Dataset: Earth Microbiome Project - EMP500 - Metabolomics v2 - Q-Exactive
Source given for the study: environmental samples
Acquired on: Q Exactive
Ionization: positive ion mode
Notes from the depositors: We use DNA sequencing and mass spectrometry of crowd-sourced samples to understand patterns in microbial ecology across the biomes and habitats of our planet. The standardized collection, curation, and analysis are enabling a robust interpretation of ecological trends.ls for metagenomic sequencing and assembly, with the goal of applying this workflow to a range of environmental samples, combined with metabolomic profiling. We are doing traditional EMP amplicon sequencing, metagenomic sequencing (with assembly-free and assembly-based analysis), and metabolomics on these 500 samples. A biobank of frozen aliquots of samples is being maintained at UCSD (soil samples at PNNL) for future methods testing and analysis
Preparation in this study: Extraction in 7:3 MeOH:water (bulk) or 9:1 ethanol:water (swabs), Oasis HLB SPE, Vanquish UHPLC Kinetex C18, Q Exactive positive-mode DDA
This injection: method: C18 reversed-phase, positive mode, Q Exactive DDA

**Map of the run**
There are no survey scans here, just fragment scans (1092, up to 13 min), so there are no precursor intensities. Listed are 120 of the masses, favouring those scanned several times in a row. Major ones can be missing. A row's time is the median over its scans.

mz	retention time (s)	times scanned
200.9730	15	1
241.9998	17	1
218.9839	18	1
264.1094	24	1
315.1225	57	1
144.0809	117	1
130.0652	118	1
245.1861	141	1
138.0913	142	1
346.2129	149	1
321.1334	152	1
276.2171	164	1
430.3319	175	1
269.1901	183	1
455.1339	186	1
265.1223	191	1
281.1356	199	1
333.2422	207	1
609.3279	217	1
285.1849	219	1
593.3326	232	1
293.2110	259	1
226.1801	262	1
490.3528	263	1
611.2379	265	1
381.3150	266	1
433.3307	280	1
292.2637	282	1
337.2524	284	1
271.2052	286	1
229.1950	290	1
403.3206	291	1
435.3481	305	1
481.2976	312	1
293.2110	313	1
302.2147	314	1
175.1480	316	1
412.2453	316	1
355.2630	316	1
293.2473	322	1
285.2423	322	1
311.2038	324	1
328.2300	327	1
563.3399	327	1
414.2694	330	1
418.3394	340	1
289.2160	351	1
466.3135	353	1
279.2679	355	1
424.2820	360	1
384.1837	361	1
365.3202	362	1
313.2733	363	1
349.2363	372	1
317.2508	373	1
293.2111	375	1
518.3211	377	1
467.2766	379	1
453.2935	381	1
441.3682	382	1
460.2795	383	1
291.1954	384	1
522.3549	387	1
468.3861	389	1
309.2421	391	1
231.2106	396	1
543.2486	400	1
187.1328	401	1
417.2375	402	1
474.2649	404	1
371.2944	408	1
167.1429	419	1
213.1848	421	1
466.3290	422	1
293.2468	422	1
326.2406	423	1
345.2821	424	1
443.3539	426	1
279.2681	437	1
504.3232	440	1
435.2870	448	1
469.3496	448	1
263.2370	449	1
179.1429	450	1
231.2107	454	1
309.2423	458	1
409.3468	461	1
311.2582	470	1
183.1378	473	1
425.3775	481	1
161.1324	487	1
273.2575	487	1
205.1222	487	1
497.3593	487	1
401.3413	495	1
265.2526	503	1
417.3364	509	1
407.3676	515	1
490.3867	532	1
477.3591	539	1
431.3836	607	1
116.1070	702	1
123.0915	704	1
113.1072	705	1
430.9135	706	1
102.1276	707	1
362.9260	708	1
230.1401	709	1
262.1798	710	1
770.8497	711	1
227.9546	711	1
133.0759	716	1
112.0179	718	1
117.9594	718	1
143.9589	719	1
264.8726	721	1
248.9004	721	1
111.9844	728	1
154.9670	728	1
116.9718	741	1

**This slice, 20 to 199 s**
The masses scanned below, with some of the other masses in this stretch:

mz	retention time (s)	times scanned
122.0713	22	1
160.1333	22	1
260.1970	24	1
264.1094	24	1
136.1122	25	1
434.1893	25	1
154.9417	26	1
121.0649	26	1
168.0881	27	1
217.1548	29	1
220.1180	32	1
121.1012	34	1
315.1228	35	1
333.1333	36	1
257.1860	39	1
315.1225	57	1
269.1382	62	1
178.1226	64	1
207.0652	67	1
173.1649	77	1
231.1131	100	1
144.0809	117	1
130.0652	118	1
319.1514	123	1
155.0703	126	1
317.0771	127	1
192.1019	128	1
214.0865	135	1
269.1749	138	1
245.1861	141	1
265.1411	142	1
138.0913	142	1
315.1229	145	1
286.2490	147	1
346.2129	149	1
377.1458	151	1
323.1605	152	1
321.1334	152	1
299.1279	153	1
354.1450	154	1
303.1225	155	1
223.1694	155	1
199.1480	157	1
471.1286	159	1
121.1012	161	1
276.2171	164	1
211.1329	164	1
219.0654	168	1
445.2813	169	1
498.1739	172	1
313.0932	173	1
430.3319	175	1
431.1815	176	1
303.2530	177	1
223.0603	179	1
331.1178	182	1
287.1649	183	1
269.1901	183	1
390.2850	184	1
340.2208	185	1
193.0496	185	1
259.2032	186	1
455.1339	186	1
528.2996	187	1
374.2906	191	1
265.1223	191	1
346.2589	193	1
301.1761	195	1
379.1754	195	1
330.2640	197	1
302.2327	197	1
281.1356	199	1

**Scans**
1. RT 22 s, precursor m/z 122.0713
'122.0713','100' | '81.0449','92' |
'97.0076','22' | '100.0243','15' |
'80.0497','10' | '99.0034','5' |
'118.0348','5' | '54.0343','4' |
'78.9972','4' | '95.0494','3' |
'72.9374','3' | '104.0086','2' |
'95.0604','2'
The ion is C6H8N3+. (p = 0.96).
Ranked candidates for C6H9N3O [M+H-H2O]+: 4-Amino-5-hydroxymethyl-2-methylpyrimidine, Cc1ncc(CO)c(=N)[nH]1 (47%) | other (53%)

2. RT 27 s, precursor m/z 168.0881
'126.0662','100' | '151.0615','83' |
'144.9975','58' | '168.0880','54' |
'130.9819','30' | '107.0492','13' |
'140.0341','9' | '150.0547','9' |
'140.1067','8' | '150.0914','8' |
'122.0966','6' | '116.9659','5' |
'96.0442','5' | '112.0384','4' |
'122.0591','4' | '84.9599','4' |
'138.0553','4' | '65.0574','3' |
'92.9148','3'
Losses from the precursor: NH3 to 151.0615. Ion C6H10N5O+, likely [M+H]+ of C6H9N5O; structure open. (p = 0.86). Class: Diazines.
Ranked candidates for C6H9N5O [M+H]+: 2-(4-methyl-6-oxo-1H-pyrimidin-2-yl)guanidine, Cc1cc(=O)[nH]c(N=C(N)N)n1 (46%) | 2-amino-5,6,7,8-tetrahydro-3H-pteridin-4-one, Nc1nc2c(c(=O)[nH]1)NCCN2 (10%) | other (44%)

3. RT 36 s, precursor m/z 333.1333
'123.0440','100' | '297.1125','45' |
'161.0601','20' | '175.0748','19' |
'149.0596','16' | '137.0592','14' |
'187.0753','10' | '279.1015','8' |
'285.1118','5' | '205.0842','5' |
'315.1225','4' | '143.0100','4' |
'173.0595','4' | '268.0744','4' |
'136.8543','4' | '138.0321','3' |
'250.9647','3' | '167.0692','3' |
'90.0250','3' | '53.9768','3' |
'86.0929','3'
Ion C18H21O6+, likely [M+H]+ of C18H20O6; structure open. (p = 0.94)

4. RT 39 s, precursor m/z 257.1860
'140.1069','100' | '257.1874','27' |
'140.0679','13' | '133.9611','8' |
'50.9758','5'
Ion C13H25N2O3+, likely [M+H]+ of C13H24N2O3; structure open. (p = 0.82)

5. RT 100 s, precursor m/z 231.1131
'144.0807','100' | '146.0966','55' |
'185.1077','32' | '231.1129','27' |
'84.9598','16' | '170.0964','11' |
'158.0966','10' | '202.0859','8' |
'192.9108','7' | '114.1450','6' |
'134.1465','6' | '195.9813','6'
Ion C13H15N2O2+, likely [M+H]+ of C13H14N2O2; structure open. (p = 0.95)

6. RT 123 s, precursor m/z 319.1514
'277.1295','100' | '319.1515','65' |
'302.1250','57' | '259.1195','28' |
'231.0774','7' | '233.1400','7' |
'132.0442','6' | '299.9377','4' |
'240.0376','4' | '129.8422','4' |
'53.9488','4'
Best ion formula, uncertain: C14H19N6O3+. (p = 0.77)

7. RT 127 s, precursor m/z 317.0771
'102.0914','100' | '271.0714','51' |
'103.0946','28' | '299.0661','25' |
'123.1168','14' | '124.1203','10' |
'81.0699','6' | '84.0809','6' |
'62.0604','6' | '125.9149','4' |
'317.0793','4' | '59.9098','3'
Formula C15H12N2O6 ([M+H]+), rings plus double bonds: 11. No structure assigned.

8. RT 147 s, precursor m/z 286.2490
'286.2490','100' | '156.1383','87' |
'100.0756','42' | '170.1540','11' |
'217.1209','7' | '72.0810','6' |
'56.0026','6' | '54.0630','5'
Ion C15H32N3O2+, likely [M+H]+ of C15H31N3O2; structure open. (p = 0.90).
Ranked candidates for C15H31N3O2 [M+H]+: CCCCCC(=O)NCCCCNCCCNC(C)=O (in silico) (9%) | CC(=O)NCCCCNCCCNC(=O)C(C)C(C)C (in silico) (4%) | CCCCCC(=O)NCCCNCCCCNC(C)=O (in silico) (4%) | CC(=O)NCCCNCCCCNC(=O)C(C)C(C)C (in silico) (3%) | other (80%)

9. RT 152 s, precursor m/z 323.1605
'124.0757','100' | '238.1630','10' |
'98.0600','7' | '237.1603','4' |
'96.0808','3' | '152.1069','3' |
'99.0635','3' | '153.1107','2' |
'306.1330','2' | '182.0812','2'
The ion is C16H23N2O5+. (p = 0.98)

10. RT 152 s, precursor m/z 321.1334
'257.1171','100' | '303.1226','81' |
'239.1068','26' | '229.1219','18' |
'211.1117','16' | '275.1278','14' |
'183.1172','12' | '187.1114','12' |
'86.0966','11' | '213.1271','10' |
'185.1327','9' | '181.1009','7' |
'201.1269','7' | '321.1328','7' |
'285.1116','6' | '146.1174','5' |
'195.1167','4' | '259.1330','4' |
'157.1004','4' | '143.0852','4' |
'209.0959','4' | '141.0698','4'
C17H21O6+ fits the precursor's mass; [M+H]+ of C17H20O6. Structure not assigned.

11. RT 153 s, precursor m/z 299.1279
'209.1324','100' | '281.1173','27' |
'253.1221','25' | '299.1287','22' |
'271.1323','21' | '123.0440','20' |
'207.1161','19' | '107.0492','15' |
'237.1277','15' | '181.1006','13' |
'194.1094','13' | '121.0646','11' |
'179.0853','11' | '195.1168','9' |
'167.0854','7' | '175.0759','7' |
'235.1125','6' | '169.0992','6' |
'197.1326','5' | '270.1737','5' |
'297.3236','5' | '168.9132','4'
The ion is C18H19O4+. (p = 1.00).
Ranked candidates for C18H18O4 [M+H]+: Cc1ccc2c3c1C1OC4C5OC(=O)C(CC2)(C4C)C3(O)C15 (13%) | C=CC1OC(=O)C=C2C1=CC1OC(=O)C3(C)C=CCC2(C)C13 (in silico) (7%) | other (80%)

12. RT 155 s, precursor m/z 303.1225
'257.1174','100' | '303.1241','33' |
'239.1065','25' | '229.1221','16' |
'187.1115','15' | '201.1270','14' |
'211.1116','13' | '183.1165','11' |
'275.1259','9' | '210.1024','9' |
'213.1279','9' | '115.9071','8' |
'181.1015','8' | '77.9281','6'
Appears at about the same time as scan 10, and the two masses fit one molecule, C17H20O6, as [M+H]+ there and [M+H-H2O]+ here. The ion is then C17H19O5+.

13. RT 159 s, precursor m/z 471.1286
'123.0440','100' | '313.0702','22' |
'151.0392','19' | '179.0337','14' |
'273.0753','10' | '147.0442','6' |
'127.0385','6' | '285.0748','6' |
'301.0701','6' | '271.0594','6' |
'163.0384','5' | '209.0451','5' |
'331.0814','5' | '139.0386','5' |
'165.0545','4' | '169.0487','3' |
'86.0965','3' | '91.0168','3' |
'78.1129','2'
Ion C24H23O10+, likely [M+H]+ of C24H22O10; structure open. (p = 0.97)

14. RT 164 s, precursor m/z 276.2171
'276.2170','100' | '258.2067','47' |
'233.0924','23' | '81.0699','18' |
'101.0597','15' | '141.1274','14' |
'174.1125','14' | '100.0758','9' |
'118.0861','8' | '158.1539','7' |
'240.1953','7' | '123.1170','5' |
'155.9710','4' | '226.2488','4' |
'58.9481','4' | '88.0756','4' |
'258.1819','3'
Ion C14H30NO4+, likely [M+H]+ of C14H29NO4; structure open. (p = 0.91)

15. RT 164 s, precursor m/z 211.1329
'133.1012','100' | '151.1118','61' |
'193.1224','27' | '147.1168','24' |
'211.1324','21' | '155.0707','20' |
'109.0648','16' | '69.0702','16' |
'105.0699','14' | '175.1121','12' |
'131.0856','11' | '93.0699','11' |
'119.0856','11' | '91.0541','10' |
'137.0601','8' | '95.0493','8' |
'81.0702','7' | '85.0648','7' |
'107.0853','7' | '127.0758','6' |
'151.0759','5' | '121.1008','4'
Putatively Jasmonic acid (C12H18O3, [M+H]+): CCC=CCC1C(=O)CCC1CC(=O)O. Belongs to Lipids and lipid-like molecules / Fatty Acyls.

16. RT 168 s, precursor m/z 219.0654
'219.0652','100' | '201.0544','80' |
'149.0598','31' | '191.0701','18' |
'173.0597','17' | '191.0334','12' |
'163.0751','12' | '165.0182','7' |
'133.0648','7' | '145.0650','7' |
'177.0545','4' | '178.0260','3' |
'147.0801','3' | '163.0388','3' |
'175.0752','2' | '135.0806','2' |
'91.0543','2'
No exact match. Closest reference: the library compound, Cc1oc(=O)c2c(O)cc(O)c(C=O)c2c1C ([M+H]+ 235.0601), shifted by -15.9949 (-O). Formula C12H10O4, [M+H]+. Reads as one oxygen fewer (a deoxy form). Treat the relationship as a lead only.

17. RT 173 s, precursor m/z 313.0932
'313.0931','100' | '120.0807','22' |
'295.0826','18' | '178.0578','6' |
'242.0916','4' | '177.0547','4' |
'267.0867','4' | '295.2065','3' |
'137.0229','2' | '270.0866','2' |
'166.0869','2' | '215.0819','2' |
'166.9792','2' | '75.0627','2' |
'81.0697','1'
Losses from the precursor: H2O to 295.0826, HNCO to 270.0866, CH2O2 to 267.0867. Ion C15H13N4O4+, likely [M+H]+ of C15H12N4O4; structure open. (p = 0.79)

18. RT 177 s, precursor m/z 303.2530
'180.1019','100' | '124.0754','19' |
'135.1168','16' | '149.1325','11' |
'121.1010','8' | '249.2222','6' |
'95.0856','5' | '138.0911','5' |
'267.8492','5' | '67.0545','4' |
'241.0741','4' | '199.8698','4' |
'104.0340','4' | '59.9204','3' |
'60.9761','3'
The ion is C17H35O4+. This scan alone may not settle the call. Some main peaks are unassigned, so the spectrum may be mixed.

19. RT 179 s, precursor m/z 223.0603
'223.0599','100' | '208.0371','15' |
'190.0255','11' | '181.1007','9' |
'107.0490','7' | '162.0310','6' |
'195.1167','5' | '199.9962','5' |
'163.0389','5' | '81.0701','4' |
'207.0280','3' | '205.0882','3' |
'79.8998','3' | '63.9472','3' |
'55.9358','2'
The ion is C11H11O5+. (p = 0.98).
Ranked candidates for C11H10O5 [M+H]+: Fraxidin, COc1cc2ccc(=O)oc2c(O)c1OC (9%) | Leptodactylone, COc1cc(OC)c2ccc(=O)oc2c1O (5%) | Isofraxidin, COc1cc2ccc(=O)oc2c(OC)c1O (4%) | other (82%)

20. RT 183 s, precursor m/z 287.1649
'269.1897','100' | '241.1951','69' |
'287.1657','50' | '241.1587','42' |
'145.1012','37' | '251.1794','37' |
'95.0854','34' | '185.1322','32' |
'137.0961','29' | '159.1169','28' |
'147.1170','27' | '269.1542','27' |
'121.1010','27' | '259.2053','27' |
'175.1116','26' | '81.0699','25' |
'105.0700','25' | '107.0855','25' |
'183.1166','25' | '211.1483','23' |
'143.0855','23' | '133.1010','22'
Losses from the precursor: H2O to 269.1542, CH2O2 to 241.1587. The ion is C18H23O3+. (p = 0.98)

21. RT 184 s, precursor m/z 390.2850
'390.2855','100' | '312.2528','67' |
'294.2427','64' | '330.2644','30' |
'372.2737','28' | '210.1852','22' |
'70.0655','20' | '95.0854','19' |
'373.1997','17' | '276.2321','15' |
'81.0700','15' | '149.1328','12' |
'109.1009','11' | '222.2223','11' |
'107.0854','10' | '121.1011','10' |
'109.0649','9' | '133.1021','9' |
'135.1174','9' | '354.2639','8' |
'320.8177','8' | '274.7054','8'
Ion C20H40NO6+, likely [M+H]+ of C20H39NO6; structure open. (p = 0.82).
Ranked candidates for C20H39NO6 [M+H]+: CC(=O)OC(CCCCO)CCCCCCCCC1NC(CO)C(O)C1O (in silico) (5%) | CC1NC(CCCC(O)CCCC(CO)CCC(O)CC(=O)O)CCC1O (in silico) (5%) | other (90%)

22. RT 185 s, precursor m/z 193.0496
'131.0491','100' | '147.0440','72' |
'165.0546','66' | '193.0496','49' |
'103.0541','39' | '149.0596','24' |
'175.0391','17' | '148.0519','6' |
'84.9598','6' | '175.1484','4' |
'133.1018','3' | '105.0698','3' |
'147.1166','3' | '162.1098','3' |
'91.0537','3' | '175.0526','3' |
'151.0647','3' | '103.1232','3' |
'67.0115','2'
The ion is C10H9O4+. (p = 1.00)

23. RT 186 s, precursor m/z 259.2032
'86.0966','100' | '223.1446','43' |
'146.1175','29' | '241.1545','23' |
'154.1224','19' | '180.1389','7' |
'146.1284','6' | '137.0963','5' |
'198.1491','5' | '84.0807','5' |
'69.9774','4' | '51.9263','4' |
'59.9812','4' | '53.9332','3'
Fragments with one fitting formula: 154.1224 C9H16NO+, 146.1175 C7H16NO2+, 86.0966 C5H12N+. Often a marker: 86.0966 (leucine or isoleucine immonium); isomers are possible.

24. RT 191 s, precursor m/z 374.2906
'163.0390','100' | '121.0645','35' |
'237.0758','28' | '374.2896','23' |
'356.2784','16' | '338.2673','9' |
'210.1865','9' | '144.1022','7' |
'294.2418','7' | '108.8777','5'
Fragments with one fitting formula: 144.1022 C7H14NO2+, 121.0645 C8H9O+.

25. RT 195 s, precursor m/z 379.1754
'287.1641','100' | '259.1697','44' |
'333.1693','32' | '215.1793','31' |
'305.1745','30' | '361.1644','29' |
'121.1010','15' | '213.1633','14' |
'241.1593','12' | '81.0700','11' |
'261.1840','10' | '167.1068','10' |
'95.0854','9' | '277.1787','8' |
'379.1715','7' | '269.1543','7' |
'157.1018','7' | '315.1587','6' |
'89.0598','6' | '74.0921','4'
Ion C20H27O7+, likely [M+H]+ of C20H26O7; structure open. (p = 0.86).
Ranked candidates for C20H26O7 [M+H]+: gibberellin A17, C=C1CC23CC1(O)CCC2C1(C(=O)O)CCCC(C)(C(=O)O)C1C3C(=O)O (8%) | Viburspiran, CCCCCC1C2C(=O)OC(=O)C23CCC12C(=O)OC(=O)C2CC(C)C3O (8%) | other (84%)

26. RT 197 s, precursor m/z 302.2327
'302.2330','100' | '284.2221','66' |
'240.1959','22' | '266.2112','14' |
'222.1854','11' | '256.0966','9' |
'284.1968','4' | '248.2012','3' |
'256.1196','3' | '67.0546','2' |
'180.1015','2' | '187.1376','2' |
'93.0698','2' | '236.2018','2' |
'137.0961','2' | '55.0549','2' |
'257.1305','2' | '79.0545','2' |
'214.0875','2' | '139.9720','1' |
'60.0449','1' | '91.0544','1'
The ion is C16H32NO4+. (p = 0.99)

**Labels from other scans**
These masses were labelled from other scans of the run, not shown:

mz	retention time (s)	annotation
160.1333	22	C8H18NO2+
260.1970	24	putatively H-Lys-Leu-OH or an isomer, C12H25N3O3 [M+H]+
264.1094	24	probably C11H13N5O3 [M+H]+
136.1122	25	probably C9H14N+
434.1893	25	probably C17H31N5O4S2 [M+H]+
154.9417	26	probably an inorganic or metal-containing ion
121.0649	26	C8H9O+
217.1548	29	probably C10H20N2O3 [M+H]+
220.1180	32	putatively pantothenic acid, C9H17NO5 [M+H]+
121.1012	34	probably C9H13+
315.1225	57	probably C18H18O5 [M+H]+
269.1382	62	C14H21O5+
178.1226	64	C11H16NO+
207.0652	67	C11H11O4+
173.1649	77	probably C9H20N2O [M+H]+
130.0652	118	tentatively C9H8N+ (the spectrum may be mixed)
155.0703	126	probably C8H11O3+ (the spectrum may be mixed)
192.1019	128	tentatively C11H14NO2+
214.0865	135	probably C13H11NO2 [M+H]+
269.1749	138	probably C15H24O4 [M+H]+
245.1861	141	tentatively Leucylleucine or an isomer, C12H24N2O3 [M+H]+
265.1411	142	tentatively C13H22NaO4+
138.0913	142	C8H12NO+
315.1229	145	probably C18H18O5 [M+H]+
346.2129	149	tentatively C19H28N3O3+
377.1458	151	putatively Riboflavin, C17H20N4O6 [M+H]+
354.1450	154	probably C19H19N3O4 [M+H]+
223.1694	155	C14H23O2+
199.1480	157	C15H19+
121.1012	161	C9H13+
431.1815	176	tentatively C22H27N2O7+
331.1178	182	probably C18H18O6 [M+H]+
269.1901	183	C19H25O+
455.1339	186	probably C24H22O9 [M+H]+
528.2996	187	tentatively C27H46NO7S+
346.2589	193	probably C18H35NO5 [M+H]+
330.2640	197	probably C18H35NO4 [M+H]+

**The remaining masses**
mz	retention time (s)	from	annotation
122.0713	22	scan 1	C6H8N3+
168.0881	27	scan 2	probably C6H9N5O [M+H]+
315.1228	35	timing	probably [M+H-H2O]+ of the molecule that gives 333.1333 (C18H20O6)
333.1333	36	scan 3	probably C18H20O6 [M+H]+
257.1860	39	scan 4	probably C13H24N2O3 [M+H]+
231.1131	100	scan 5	probably C13H14N2O2 [M+H]+
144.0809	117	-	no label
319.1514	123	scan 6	tentatively C14H19N6O3+
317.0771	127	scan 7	probably C15H12N2O6 [M+H]+
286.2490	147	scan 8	probably C15H31N3O2 [M+H]+
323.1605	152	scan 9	C16H23N2O5+
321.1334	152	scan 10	probably C17H20O6 [M+H]+
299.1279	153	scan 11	C18H19O4+
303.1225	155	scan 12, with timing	probably [M+H-H2O]+ of the molecule that gives 321.1334 (C17H20O6)
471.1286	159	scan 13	probably C24H22O10 [M+H]+
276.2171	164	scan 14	probably C14H29NO4 [M+H]+
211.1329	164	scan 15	putatively Jasmonic acid, C12H18O3 [M+H]+
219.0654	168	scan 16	probably C12H10O4 [M+H]+
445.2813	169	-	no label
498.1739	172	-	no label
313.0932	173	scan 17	probably C15H12N4O4 [M+H]+
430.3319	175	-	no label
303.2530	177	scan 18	probably C17H35O4+ (the spectrum may be mixed)
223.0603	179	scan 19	C11H11O5+
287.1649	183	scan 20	C18H23O3+
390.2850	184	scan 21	probably C20H39NO6 [M+H]+
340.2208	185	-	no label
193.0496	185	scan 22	C10H9O4+
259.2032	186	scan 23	no label
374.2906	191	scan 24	no label
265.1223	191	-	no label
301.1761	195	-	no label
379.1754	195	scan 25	probably C20H26O7 [M+H]+
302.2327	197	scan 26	C16H32NO4+
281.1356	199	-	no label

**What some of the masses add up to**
- At 36 s, 2 masses probably come from one molecule, C18H20O6: 333.1333 [M+H]+ and 315.1228 [M+H-H2O]+.
- At 152 s, 2 masses probably come from one molecule, C17H20O6: 321.1334 [M+H]+ and 303.1225 [M+H-H2O]+.